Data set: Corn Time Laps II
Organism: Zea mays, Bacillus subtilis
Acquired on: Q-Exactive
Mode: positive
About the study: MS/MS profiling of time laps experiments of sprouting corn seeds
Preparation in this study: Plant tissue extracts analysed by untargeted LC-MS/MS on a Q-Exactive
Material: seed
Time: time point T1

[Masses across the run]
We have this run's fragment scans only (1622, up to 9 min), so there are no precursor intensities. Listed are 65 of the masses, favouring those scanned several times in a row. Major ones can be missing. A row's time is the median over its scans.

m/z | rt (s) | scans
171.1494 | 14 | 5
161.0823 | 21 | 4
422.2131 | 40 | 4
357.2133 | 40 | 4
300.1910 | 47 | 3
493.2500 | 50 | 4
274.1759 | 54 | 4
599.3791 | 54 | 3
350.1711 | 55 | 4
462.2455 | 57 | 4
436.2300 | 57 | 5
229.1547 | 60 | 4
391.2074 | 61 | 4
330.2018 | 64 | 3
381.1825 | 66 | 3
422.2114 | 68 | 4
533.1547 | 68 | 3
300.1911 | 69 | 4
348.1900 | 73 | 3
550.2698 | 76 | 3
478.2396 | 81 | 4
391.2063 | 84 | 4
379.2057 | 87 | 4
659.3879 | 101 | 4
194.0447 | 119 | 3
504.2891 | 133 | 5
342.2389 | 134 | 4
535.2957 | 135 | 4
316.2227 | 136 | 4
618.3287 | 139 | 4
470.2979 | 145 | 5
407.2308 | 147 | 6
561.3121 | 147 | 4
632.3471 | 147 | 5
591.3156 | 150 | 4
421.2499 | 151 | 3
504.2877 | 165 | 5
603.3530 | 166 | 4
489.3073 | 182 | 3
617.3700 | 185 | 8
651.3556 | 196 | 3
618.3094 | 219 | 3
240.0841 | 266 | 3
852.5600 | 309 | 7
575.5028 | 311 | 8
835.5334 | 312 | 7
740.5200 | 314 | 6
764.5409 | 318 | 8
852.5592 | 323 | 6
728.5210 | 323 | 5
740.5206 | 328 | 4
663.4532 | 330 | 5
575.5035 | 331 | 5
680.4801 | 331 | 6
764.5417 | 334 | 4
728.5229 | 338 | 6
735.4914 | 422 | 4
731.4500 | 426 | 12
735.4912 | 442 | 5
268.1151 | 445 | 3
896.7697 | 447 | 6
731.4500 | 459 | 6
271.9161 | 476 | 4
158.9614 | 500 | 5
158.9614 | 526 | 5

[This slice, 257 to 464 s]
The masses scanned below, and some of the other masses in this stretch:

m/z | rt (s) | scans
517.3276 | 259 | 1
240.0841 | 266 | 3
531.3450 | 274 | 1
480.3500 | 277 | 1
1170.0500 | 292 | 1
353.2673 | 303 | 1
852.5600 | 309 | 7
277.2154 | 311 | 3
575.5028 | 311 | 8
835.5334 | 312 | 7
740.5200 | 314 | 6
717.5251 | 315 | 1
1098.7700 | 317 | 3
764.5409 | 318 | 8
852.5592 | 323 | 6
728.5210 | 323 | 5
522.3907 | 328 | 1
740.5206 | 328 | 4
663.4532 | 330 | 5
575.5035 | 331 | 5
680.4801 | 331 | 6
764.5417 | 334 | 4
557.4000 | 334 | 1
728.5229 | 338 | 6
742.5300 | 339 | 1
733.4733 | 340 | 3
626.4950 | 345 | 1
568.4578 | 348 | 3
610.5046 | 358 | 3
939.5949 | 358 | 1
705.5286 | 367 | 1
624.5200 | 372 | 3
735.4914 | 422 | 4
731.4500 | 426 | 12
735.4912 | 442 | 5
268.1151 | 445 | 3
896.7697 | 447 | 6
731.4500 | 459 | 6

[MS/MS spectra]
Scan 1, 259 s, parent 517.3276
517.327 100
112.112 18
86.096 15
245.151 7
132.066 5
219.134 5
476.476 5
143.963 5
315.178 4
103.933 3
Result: Small ions: 132.066 C5H10NO3+, 112.112 C7H14N+, 86.096 C5H12N+. Candidate ion formulas, none certain: C29H45N2O6+ 0.34; C26H49N2O6S+ 0.09.

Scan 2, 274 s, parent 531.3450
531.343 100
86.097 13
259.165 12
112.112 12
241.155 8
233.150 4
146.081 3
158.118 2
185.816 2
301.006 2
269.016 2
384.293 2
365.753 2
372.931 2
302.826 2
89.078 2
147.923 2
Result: Small ions: 158.118 C8H16NO2+, 146.081 C6H12NO3+, 112.112 C7H14N+, 86.097 C5H12N+. Candidate ion formulas, none certain: C27H51N2O6S+ 0.20.

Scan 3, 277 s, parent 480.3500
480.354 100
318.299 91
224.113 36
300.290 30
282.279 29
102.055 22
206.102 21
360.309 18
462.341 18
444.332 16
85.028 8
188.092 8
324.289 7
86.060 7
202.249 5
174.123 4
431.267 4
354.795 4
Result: Tentatively the lipid HexSPB 18:0;O3 (C24H49NO8, [M+H]+).
Peaks: 480.354 precursor; 462.341 C24H48NO7+ (H2O lost); 444.332 C24H46NO6+ (2 H2O lost); 360.309 C20H42NO4+; 318.299 C18H40NO3+; 300.290 C18H38NO2+; 282.279 C18H36NO+; 224.113 C8H18NO6+; 206.102 C8H16NO5+; 188.092 C8H14NO4+; 102.055 C4H8NO2+; 86.060 C4H8NO+; 85.028 C4H5O2+

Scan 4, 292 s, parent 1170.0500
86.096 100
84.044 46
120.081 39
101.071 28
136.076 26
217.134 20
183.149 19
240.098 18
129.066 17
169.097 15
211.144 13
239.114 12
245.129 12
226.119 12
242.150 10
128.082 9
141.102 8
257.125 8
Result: Small ions: 129.066 C5H9N2O2+, 120.081 C8H10N+, 101.071 C4H9N2O+, 86.096 C5H12N+, 84.044 C4H6NO+.

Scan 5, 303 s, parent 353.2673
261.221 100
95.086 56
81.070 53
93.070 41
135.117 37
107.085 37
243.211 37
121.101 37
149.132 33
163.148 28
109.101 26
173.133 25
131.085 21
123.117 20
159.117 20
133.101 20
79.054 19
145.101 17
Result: Tentatively the lipid MG 18:3 (C21H36O4, [M+H]+).
Peaks: 261.221 C18H29O+ (C3H8O3 lost); 243.211 C18H27+; 173.133 C13H17+; 163.148 C12H19+; 159.117 C12H15+; 149.132 C11H17+; 145.101 C11H13+; 135.117 C10H15+; 133.101 C10H13+; 131.085 C10H11+; 123.117 C9H15+; 121.101 C9H13+; 109.101 C8H13+; 107.085 C8H11+; 95.086 C7H11+; 93.070 C7H9+; 81.070 C6H9+; 79.054 C6H7+

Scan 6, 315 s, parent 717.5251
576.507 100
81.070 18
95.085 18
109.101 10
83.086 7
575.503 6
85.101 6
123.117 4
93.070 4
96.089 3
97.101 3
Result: Tentative composition C39H75NO8P+. The selected precursor is its M+1 isotope peak.

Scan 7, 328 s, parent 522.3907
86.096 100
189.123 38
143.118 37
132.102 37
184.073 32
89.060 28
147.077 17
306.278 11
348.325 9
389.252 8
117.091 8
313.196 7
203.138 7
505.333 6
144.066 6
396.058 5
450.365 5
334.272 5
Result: Small ions: 144.066 C6H10NO3+, 89.060 C4H9O2+, 86.096 C5H12N+. Candidate ion formulas, none certain: C29H52N3O5+ 0.31.

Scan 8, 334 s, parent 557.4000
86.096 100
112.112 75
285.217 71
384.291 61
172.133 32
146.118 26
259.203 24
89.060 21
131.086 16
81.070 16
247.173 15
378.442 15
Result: Small ions: 146.118 C7H16NO2+, 131.086 C10H11+, 112.112 C7H14N+, 89.060 C4H9O2+, 86.096 C5H12N+, 81.070 C6H9+.

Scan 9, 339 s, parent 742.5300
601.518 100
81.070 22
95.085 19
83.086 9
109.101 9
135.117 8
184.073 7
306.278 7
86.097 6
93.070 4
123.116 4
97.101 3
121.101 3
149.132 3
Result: Small ions: 135.117 C10H15+, 109.101 C8H13+, 95.085 C7H11+, 86.097 C5H12N+, 83.086 C6H11+, 81.070 C6H9+.

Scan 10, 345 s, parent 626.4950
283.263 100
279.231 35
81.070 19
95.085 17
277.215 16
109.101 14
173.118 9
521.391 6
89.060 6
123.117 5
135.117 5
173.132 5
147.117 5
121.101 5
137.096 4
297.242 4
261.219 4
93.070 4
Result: Small ions: 173.118 C9H17O3+, 135.117 C10H15+, 123.117 C9H15+, 109.101 C8H13+, 95.085 C7H11+, 89.060 C4H9O2+, 81.070 C6H9+. Candidate ion formulas, none certain: C36H68NO7+ 0.10.

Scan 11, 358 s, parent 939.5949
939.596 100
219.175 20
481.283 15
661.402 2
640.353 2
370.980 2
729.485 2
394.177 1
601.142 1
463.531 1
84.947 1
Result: [M+Na]+ of C56H84O10, probably CC(C)(C)c1cc(CCC(=O)OCC(CO)(COC(=O)CCc2cc(C(C)(C)C)c(O)c(C(C)(C)C)c2)COC(=O)CCc2cc(C(C)(C)C)c(O)c(C(C)(C)C)c2)cc(C(C)(C)C)c1O.
Chance of each structure for C56H84O10 [M+Na]+: CC(C)(C)c1cc(CCC(=O)OCC(CO)(COC(=O)CCc2cc(C(C)(C)C)c(O)c(C(C)(C)C)c2)COC(=O)CCc2cc(C(C)(C)C)c(O)c(C(C)(C)C)c2)cc(C(C)(C)C)c1O: 71%; something else: 29%
Peaks: 939.596 precursor; 729.485 C48H66NaO4+; 219.175 C15H23O+

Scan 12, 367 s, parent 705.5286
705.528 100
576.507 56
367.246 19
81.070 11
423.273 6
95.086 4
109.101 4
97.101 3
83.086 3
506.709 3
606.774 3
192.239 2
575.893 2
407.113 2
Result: Small ions: 109.101 C8H13+, 97.101 C7H13+, 95.086 C7H11+, 83.086 C6H11+, 81.070 C6H9+. Candidate ion formulas, none certain: C40H74NaO8+ 0.17.

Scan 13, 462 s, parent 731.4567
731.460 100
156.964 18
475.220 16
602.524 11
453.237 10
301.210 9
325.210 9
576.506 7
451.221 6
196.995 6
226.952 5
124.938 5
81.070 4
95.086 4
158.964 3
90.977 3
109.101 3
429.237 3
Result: Tentative composition C40H69NaO8P+. A better scan would help confirm this.

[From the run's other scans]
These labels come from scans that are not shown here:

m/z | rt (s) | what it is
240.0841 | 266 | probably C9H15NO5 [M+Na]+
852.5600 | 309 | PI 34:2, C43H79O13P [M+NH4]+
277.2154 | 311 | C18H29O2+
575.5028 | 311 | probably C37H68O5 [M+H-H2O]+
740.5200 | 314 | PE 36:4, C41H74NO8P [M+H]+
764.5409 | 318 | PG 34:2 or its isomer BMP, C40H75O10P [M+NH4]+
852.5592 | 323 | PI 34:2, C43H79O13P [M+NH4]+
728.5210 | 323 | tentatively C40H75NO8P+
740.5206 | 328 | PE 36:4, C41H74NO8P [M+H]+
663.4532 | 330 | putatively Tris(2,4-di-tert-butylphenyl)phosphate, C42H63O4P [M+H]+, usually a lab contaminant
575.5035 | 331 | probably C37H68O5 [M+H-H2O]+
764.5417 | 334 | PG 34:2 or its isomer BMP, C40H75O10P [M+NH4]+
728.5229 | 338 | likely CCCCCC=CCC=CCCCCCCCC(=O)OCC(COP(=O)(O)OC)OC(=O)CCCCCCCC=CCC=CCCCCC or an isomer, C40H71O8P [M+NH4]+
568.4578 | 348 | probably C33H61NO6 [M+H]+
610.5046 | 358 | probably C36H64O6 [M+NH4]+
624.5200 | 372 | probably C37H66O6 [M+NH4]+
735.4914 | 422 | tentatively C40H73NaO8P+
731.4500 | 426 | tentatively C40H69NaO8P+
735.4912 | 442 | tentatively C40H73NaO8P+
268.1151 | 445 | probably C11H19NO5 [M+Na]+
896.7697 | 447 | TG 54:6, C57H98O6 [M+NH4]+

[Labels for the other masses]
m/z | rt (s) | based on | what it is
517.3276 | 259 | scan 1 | unassigned
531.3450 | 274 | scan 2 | unassigned
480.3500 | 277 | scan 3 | tentatively HexSPB 18:0;O3, C24H49NO8 [M+H]+
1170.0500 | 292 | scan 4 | unassigned
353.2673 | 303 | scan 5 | tentatively MG 18:3, C21H36O4 [M+H]+
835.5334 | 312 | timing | probably [M+H]+ of the molecule that gives 852.5600 (PI 34:2)
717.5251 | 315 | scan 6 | perhaps an isotope peak of C39H75NO8P+
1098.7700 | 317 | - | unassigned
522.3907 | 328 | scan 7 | unassigned
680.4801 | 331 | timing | probably [M+NH4]+ of the molecule that gives 663.4532 (putatively Tris(2,4-di-tert-butylphenyl)phosphate), usually a lab contaminant
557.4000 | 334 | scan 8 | unassigned
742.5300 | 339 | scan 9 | unassigned
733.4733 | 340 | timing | probably [M+Na]+ of the molecule that gives 728.5229 (C40H71O8P)
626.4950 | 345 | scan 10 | unassigned
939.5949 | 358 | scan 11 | likely CC(C)(C)c1cc(CCC(=O)OCC(CO)(COC(=O)CCc2cc(C(C)(C)C)c(O)c(C(C)(C)C)c2)COC(=O)CCc2cc(C(C)(C)C)c(O)c(C(C)(C)C)c2)cc(C(C)(C)C)c1O, C56H84O10 [M+Na]+, usually a lab contaminant
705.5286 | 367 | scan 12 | unassigned
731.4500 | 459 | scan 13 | tentatively C40H69NaO8P+

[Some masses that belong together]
- At 309 s, 2 masses probably come from one molecule, PI 34:2 (C43H79O13P): 852.5600 [M+NH4]+ and 835.5334 [M+H]+.
- At 330 s, 2 masses probably come from one molecule, putatively Tris(2,4-di-tert-butylphenyl)phosphate (C42H63O4P), usually a lab contaminant: 663.4532 [M+H]+ and 680.4801 [M+NH4]+.
- At 338 s, 2 masses probably come from one molecule, likely CCCCCC=CCC=CCCCCCCCC(=O)OCC(COP(=O)(O)OC)OC(=O)CCCCCCCC=CCC=CCCCCC or an isomer (C40H71O8P): 728.5229 [M+NH4]+ and 733.4733 [M+Na]+.